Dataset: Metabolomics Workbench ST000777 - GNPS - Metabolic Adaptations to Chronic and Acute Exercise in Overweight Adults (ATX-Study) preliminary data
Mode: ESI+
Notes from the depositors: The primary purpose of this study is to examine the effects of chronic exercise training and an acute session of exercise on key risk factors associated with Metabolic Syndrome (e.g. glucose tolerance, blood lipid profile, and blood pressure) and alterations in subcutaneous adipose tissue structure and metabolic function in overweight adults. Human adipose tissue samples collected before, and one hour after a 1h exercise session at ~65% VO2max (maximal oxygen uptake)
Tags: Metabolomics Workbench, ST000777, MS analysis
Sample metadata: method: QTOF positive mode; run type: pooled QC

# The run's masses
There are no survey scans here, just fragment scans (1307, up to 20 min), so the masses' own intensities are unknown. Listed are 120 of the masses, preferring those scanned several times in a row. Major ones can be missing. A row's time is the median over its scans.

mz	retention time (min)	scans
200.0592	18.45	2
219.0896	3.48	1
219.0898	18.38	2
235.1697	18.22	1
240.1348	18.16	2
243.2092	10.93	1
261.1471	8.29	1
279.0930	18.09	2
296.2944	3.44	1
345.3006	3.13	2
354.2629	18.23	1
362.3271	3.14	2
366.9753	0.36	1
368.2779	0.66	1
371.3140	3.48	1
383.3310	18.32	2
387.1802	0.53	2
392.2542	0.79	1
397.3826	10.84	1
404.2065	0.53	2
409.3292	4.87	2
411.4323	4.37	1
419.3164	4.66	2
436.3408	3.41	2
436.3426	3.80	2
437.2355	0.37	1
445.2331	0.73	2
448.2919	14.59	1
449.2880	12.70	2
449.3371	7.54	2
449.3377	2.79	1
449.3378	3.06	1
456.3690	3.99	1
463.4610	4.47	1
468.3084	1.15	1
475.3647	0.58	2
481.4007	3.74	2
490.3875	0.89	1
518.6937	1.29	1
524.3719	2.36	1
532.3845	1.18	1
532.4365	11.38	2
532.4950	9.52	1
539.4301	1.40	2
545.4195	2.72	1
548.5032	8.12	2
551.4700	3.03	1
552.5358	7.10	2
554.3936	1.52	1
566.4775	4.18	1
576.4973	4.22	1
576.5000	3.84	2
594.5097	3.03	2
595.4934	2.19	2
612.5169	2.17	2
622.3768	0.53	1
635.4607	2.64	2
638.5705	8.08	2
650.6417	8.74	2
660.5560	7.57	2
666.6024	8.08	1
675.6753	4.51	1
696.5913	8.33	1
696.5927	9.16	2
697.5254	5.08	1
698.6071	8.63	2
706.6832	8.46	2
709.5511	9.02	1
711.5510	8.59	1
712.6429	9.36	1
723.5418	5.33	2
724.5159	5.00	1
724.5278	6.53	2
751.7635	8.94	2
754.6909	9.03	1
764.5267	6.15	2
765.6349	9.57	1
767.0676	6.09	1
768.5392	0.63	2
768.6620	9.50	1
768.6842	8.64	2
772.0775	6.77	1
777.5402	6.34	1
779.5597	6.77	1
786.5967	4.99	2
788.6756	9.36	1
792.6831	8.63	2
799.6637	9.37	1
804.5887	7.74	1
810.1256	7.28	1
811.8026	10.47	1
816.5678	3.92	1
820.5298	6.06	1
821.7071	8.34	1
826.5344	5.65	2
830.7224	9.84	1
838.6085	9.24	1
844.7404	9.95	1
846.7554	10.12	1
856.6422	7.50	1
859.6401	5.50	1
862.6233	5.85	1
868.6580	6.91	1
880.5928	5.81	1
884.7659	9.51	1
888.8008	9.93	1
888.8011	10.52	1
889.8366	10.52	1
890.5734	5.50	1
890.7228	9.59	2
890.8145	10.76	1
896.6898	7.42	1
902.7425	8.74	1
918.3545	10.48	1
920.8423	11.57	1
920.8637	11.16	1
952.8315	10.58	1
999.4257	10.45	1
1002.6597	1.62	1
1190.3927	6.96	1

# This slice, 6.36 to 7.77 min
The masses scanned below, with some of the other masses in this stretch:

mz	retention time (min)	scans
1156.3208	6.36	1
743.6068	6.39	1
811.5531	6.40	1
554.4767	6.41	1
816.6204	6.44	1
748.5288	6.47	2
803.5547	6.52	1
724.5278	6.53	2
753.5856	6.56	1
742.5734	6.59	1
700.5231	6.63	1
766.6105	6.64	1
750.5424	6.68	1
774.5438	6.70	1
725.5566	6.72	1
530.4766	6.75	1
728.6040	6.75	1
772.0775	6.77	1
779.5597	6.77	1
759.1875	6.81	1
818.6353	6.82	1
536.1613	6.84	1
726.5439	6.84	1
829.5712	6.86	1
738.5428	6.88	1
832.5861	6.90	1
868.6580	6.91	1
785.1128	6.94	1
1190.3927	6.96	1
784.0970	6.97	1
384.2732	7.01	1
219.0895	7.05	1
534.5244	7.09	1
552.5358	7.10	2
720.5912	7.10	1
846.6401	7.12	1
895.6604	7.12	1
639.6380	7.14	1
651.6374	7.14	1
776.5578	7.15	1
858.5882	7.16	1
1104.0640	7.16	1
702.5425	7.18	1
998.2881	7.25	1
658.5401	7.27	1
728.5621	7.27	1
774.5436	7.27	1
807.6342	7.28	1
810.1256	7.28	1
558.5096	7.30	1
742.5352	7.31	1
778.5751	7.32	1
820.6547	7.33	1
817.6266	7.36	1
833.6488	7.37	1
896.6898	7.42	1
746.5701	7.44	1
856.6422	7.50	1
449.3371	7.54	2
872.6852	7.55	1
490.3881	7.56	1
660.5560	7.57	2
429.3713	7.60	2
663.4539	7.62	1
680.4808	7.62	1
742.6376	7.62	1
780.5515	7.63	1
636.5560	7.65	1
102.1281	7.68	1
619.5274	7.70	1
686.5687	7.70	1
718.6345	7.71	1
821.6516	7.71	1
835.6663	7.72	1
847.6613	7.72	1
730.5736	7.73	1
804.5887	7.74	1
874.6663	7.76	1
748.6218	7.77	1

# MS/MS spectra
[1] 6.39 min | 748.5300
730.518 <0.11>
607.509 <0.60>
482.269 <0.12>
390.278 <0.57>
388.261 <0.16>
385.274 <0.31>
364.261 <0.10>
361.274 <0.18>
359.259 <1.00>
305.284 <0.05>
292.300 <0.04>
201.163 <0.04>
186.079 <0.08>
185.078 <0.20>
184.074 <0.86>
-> The ion is C43H75NO7P+. Class: Glycerophospholipids.
Peaks:
730.518 C43H73NO6P+ loss of H2O
607.509 C41H67O3+ loss of C2H8NO4P
482.269 C25H41NO6P+
390.278 C20H41NO4P+
388.261 C20H39NO4P+
364.261 C18H39NO4P+
361.274 C23H37O3+
359.259 C23H35O3+
305.284 C21H37O+
292.300 C20H38N+
201.163 C15H21+
184.074 C5H15NO4P+

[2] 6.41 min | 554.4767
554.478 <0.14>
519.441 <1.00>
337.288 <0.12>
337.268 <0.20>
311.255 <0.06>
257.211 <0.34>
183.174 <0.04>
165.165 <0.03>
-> Likely formula C33H60O5 ([M+NH4]+, ion C33H64NO5+). Class: Glycerolipids. This scan alone may not settle the call.
Peaks:
554.478 precursor
519.441 C33H59O4+ loss of H2O + NH3
257.211 C15H29O3+
183.174 C12H23O+

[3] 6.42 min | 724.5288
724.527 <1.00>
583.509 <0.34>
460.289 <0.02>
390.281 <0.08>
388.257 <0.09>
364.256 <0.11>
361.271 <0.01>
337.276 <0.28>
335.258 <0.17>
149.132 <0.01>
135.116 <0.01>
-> Likely formula C41H74NO7P ([M+H]+, ion C41H75NO7P+). Class: Glycerophospholipids.
Peaks:
724.527 precursor
583.509 C39H67O3+ loss of C2H8NO4P
390.281 C27H36NO+
337.276 C21H37O3+
335.258 C21H35O3+

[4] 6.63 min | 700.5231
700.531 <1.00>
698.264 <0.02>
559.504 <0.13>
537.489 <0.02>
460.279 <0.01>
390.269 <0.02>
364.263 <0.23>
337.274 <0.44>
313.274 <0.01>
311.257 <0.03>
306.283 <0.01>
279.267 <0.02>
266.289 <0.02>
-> Tentatively the lipid PE O-34:3 (C39H74NO7P, [M+H]+).
Peaks:
700.531 precursor
537.489 C34H65O4+ loss of C5H10NO3P
337.274 C21H37O3+
279.267 C19H35O+

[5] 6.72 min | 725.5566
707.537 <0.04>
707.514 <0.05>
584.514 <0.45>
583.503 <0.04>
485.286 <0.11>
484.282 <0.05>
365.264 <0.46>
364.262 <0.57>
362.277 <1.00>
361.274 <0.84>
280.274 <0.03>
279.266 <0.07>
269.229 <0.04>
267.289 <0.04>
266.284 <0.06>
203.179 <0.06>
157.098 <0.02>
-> Candidate ion formulas, none certain: C39H79N2NaO6P+ 0.09.

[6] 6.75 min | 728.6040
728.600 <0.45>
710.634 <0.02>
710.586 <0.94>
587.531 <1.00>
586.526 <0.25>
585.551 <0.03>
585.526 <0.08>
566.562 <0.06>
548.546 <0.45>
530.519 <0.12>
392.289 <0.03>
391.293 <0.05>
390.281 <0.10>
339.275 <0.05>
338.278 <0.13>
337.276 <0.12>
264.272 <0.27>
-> Ion formula probably C42H82NO8+. This scan alone may not settle the call.

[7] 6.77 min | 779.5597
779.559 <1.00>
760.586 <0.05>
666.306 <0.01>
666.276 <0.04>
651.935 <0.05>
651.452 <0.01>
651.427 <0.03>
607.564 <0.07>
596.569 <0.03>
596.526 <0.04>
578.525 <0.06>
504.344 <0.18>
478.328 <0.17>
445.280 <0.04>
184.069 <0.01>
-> Ion formula probably C40H80N2O10P+. This scan alone may not settle the call.
Peaks:
779.559 precursor
651.427 C33H64O10P+ loss of C7H16N2
607.564 C39H75O4+ loss of CH5N2O6P
596.526 C36H70NO5+ loss of C4H10NO5P
504.344 C26H51NO6P+
478.328 C24H49NO6P+

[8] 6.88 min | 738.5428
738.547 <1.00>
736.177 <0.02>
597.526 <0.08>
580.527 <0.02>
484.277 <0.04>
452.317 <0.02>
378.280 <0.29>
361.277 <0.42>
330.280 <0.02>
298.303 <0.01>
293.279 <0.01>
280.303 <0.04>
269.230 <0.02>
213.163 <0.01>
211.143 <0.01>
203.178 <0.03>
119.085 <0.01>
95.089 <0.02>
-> Likely formula C42H76NO7P ([M+H]+, ion C42H77NO7P+). Class: Glycerophospholipids. This scan alone may not settle the call.
Peaks:
738.547 precursor
597.526 C40H69O3+ loss of C2H8NO4P
452.317 C22H47NO6P+
361.277 C23H37O3+
330.280 C22H36NO+

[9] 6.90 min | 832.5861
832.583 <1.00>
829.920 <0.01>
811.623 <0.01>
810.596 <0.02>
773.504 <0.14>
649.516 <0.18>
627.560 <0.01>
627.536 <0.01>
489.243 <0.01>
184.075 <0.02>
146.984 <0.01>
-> Likely formula C46H84NO8P ([M+Na]+, ion C46H84NNaO8P+). Class: Glycerophospholipids.
Peaks:
832.583 precursor
146.984 C4H4O4P+

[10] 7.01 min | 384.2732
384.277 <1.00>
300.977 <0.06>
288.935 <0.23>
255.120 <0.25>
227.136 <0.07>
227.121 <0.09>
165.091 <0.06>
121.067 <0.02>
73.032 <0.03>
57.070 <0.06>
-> Ion formula probably C21H38NO5+. This scan alone may not settle the call.

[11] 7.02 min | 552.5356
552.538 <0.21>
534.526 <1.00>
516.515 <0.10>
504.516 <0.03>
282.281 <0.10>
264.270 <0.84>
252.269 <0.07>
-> Cer 18:1;O2/17:0, C35H69NO3, [M+H]+; ceramide by its class-specific fragments.
Peaks:
552.538 precursor
534.526 C35H68NO2+ loss of H2O
516.515 C35H66NO+ loss of 2 H2O
282.281 C18H36NO+
264.270 C18H34N+
252.269 C17H34N+

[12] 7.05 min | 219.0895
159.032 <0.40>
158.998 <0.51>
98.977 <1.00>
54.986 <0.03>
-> Reads as metal adduct ion.

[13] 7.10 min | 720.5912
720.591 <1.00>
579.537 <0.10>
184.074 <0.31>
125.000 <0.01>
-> Probably PC O-32:0, C40H82NO7P, as [M+H]+.
Peaks:
720.591 precursor
579.537 C37H71O4+
184.074 C5H15NO4P+

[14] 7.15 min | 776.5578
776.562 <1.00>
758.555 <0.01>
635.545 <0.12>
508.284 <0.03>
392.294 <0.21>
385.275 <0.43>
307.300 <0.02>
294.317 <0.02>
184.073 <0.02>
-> Tentatively the lipid PE O-40:7 (C45H78NO7P, [M+H]+).
Peaks:
776.562 precursor
635.545 C43H71O3+ loss of C2H8NO4P
508.284 C27H43NO6P+
385.275 C25H37O3+
294.317 C20H40N+

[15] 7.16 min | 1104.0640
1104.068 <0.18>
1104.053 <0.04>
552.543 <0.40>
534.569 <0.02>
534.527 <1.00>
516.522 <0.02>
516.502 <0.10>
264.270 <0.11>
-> Appears at about the same time as scan 11, and together they fit one molecule, C35H69NO3, as [M+H]+ there and [2M+H]+ here. So this ion is probably C70H139N2O6+.

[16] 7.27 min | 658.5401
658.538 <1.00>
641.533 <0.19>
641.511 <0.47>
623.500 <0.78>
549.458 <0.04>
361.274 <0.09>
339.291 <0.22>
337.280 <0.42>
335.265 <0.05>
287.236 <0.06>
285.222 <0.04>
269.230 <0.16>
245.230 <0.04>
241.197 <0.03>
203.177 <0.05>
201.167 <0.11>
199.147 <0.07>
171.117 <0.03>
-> The ion is C41H72NO5+. This scan alone may not settle the call.

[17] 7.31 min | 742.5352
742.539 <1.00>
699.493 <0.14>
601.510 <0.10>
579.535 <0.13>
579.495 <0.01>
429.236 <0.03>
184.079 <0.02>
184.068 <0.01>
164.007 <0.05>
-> Ion formula probably C39H78NNaO8P+. Class: Glycerophospholipids.
Peaks:
742.539 precursor
699.493 C37H73NaO8P+ loss of C2H5N
579.495 C34H68NaO5+ loss of C5H10NO3P

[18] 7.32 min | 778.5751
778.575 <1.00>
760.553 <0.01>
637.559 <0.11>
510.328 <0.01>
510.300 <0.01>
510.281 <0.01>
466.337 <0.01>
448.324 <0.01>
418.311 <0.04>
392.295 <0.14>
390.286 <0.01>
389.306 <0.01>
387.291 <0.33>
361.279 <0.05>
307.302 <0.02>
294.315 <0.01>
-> Tentatively the lipid PE O-40:6 (C45H80NO7P, [M+H]+).
Peaks:
778.575 precursor
637.559 C43H73O3+ loss of C2H8NO4P
510.300 C27H45NO6P+
387.291 C25H39O3+
361.279 C26H35N+•
294.315 C20H40N+

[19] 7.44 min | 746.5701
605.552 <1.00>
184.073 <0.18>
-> The ion is C41H81NO8P+. Class: Glycerophospholipids.
Peaks:
605.552 C39H73O4+ loss of C2H8NO4P
184.073 C5H15NO4P+

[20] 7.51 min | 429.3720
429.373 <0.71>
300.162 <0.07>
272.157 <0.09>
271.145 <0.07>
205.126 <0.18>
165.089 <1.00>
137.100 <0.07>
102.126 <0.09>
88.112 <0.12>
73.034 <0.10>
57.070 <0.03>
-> The ion is C29H49O2+. This scan alone may not settle the call.

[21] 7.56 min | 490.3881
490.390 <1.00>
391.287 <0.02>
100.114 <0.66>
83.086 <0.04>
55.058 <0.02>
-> The ion is C30H52NO4+. This scan alone may not settle the call.

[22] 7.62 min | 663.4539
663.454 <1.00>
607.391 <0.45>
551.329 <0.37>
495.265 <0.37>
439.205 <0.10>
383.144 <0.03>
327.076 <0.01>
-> [M+H]+, C42H63O4P, CC(C)(C)c1ccc(OP(=O)(Oc2ccc(C(C)(C)C)cc2C(C)(C)C)Oc2ccc(C(C)(C)C)cc2C(C)(C)C)c(C(C)(C)C)c1, Tris(2,4-di-tert-butylphenyl)phosphate [level 2]. (Organic acids and derivatives > Organic phosphoric acids and derivatives).
Peaks:
663.454 precursor
607.391 C38H56O4P+ loss of C4H8
551.329 C34H48O4P+ loss of C8H16
495.265 C30H40O4P+ loss of C12H24
439.205 C26H32O4P+

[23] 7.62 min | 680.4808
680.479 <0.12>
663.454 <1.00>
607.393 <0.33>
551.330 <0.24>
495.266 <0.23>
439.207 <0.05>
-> Elutes with scan 22, and the two masses fit one molecule, C42H63O4P, as [M+H]+ there and [M+NH4]+ here. Likely Tris(2,4-di-tert-butylphenyl)phosphate, CC(C)(C)c1ccc(OP(=O)(Oc2ccc(C(C)(C)C)cc2C(C)(C)C)Oc2ccc(C(C)(C)C)cc2C(C)(C)C)c(C(C)(C)C)c1 (C42H63O4P, [M+NH4]+). Class: Organic phosphoric acids and derivatives.
Peaks:
680.479 precursor
663.454 C42H64O4P+ loss of NH3
607.393 C38H56O4P+ loss of C4H11N
551.330 C34H48O4P+ loss of C8H19N
495.266 C30H40O4P+ loss of C12H27N
439.207 C26H32O4P+
Ranked candidates for C42H63O4P [M+NH4]+:
Tris(2,4-di-tert-butylphenyl)phosphate, CC(C)(C)c1ccc(OP(=O)(Oc2ccc(C(C)(C)C)cc2C(C)(C)C)Oc2ccc(C(C)(C)C)cc2C(C)(C)C)c(C(C)(C)C)c1, p=73%
tris(3,5-ditert-butylphenyl) phosphate, CC(C)(C)c1cc(OP(=O)(Oc2cc(C(C)(C)C)cc(C(C)(C)C)c2)Oc2cc(C(C)(C)C)cc(C(C)(C)C)c2)cc(C(C)(C)C)c1, p=4%
something else, p=23%

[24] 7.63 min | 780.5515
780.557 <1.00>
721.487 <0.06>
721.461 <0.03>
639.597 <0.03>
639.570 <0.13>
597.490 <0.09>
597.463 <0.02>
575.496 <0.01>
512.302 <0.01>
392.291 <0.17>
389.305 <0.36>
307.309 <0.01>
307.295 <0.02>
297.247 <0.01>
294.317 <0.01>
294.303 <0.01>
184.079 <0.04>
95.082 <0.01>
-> Ion formula probably C44H79NO8P+.
Peaks:
780.557 precursor
639.570 C43H75O3+ loss of CH4NO5P
597.463 C35H66O5P+ loss of C9H13NO3
392.291 C24H40O4+•
389.305 C25H41O3+

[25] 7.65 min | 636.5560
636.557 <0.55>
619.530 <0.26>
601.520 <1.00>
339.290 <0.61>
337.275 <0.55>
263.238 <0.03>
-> Lipid: DG 18:1_18:2 (C39H70O5, [M+NH4]+).
Peaks:
636.557 precursor
619.530 C39H71O5+ loss of NH3
601.520 C39H69O4+ loss of H2O + NH3
339.290 C21H39O3+
337.275 C21H37O3+

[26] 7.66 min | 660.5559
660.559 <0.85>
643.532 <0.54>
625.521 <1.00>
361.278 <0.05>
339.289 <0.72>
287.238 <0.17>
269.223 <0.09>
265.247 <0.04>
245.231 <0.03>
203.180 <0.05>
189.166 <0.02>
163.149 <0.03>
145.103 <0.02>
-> Level 3: DG 18:1_20:4 | C41H70O5 | [M+NH4]+. Chain lengths come from the fragments; sn-positions and double-bond positions are open.
Peaks:
660.559 precursor
643.532 C41H71O5+ loss of NH3
625.521 C41H69O4+ loss of H2O + NH3
339.289 C21H39O3+
287.238 C20H31O+
203.180 C15H23+

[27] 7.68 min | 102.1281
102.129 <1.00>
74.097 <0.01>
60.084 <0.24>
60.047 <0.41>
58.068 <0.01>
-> Ion formula probably C6H16N+.

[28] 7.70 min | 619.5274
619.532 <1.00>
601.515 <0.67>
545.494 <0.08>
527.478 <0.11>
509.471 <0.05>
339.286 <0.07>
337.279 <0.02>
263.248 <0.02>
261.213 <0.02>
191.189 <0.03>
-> Elutes with scan 25, and the two masses fit one molecule, C39H70O5, as [M+NH4]+ there and [M+H]+ here. So this ion is probably C39H71O5+.

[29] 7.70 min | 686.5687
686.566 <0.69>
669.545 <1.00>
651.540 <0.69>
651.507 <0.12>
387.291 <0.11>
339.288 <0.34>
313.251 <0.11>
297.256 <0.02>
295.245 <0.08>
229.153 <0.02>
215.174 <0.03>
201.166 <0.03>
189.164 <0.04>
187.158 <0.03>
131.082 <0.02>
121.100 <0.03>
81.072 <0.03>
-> [M+NH4]+ of DG 18:1_22:5, C43H72O5 (rule-based lipid annotation).
Peaks:
686.566 precursor
669.545 C43H73O5+ loss of NH3
651.540 C43H71O4+ loss of H2O + NH3
387.291 C25H39O3+
339.288 C21H39O3+

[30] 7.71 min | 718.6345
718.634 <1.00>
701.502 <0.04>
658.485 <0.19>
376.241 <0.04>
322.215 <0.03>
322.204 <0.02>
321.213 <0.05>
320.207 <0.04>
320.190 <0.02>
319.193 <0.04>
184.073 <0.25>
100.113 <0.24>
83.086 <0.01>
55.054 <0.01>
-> Low-mass fragments fit 100.113 C6H14N+, 83.086 C6H11+.

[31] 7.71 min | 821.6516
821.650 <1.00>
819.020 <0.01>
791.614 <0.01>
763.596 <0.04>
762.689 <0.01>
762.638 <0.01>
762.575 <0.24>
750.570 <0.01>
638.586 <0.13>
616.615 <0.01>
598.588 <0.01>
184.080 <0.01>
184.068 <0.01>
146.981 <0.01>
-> Likely formula C46H91N2O6P ([M+Na]+, ion C46H91N2NaO6P+). Class: Sphingolipids.
Peaks:
821.650 precursor
763.596 C44H85NaO6P+ loss of C2H6N2
762.575 C43H82NNaO6P+ loss of C3H9N
598.588 C39H77NNaO+

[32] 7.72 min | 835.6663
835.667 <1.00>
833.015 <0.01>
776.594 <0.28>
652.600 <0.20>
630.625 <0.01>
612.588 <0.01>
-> Lipid SM 42:2;O2 (C47H93N2O6P, [M+Na]+); chains and positions are not fixed.
Peaks:
835.667 precursor
776.594 C44H84NNaO6P+ loss of C3H9N
652.600 C42H79NNaO2+ loss of C5H14NO4P

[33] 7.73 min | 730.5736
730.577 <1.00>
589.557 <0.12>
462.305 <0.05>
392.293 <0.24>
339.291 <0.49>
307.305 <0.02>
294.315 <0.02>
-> Tentatively the lipid PE O-36:2 (C41H80NO7P, [M+H]+).
Peaks:
730.577 precursor
589.557 C39H73O3+ loss of C2H8NO4P
392.293 C20H43NO4P+
339.291 C21H39O3+
294.315 C20H40N+

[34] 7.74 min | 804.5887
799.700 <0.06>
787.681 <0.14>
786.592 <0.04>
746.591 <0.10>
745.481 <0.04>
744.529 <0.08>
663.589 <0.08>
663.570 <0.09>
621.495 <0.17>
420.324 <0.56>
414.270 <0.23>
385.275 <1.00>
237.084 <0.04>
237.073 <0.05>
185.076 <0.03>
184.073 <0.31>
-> The ion is C47H83NO7P+. Class: Glycerophospholipids.
Peaks:
420.324 C22H47NO4P+
184.073 C5H15NO4P+

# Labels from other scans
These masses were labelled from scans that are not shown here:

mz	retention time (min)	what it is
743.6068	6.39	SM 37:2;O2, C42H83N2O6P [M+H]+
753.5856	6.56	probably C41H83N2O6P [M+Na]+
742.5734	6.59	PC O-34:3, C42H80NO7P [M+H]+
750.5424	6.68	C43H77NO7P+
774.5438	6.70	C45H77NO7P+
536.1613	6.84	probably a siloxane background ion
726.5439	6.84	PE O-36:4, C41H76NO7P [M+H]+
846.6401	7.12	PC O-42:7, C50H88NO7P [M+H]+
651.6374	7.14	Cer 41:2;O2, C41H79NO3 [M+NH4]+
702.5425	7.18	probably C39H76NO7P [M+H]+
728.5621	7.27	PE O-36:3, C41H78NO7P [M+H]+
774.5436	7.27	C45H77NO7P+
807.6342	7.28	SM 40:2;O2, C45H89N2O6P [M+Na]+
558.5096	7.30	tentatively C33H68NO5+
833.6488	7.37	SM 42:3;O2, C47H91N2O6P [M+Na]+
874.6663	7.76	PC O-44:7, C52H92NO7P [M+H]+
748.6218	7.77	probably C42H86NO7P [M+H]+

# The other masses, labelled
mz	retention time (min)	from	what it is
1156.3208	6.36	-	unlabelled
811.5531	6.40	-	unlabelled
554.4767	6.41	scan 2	probably C33H60O5 [M+NH4]+
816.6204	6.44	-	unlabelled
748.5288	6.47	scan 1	C43H75NO7P+
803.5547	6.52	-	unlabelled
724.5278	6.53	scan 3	probably C41H74NO7P [M+H]+
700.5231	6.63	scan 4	tentatively PE O-34:3, C39H74NO7P [M+H]+
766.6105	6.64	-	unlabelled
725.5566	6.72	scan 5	unlabelled
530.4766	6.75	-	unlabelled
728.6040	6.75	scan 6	tentatively C42H82NO8+
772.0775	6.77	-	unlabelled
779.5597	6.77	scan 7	tentatively C40H80N2O10P+
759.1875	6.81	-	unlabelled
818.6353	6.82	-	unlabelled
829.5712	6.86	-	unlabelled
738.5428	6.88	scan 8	probably C42H76NO7P [M+H]+
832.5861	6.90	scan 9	probably C46H84NO8P [M+Na]+
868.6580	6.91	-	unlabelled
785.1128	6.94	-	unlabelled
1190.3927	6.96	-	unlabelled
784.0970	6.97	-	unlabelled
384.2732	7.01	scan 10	tentatively C21H38NO5+
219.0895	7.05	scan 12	probably a metal adduct ion
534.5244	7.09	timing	probably [M+H-H2O]+ of the molecule that gives 552.5358 (Cer 18:1;O2/17:0)
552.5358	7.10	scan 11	Cer 18:1;O2/17:0, C35H69NO3 [M+H]+
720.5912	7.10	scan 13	likely PC O-32:0, C40H82NO7P [M+H]+
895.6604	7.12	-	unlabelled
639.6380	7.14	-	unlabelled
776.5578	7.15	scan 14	tentatively PE O-40:7, C45H78NO7P [M+H]+
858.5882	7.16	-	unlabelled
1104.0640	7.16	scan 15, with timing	probably [2M+H]+ of the molecule that gives 552.5358 (Cer 18:1;O2/17:0)
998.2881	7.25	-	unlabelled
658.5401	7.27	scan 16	probably C41H72NO5+
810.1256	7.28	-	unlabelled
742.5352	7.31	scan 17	tentatively C39H78NNaO8P+
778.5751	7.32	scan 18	tentatively PE O-40:6, C45H80NO7P [M+H]+
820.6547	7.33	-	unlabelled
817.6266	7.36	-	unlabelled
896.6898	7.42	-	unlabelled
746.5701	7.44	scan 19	C41H81NO8P+
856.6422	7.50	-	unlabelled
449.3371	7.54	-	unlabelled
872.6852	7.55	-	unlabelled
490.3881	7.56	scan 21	probably C30H52NO4+
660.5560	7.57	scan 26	DG 18:1_20:4, C41H70O5 [M+NH4]+
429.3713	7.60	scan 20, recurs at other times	probably C29H49O2+ (perhaps background, or a peak's tail)
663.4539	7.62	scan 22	putatively Tris(2,4-di-tert-butylphenyl)phosphate, C42H63O4P [M+H]+, usually a lab contaminant
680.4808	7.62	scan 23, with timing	probably [M+NH4]+ of the molecule that gives 663.4539 (putatively Tris(2,4-di-tert-butylphenyl)phosphate), usually a lab contaminant
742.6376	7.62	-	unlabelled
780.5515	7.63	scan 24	tentatively C44H79NO8P+
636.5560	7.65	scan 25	DG 18:1_18:2, C39H70O5 [M+NH4]+
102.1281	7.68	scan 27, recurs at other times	tentatively C6H16N+ (perhaps background, or a peak's tail)
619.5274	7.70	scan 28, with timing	probably [M+H]+ of the molecule that gives 636.5560 (DG 18:1_18:2)
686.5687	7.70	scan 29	DG 18:1_22:5, C43H72O5 [M+NH4]+
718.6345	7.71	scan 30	unlabelled
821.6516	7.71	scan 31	probably C46H91N2O6P [M+Na]+
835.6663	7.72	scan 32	SM 42:2;O2, C47H93N2O6P [M+Na]+
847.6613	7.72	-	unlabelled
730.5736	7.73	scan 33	tentatively PE O-36:2, C41H80NO7P [M+H]+
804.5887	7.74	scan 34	C47H83NO7P+

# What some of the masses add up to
- At 7.10 min, 3 masses probably come from one molecule, Cer 18:1;O2/17:0 (C35H69NO3): 552.5358 [M+H]+, 534.5244 [M+H-H2O]+ and 1104.0640 [2M+H]+.
- At 7.62 min, 2 masses probably come from one molecule, putatively Tris(2,4-di-tert-butylphenyl)phosphate (C42H63O4P), usually a lab contaminant: 663.4539 [M+H]+ and 680.4808 [M+NH4]+.
- At 7.65 min, 2 masses probably come from one molecule, DG 18:1_18:2 (C39H70O5): 636.5560 [M+NH4]+ and 619.5274 [M+H]+.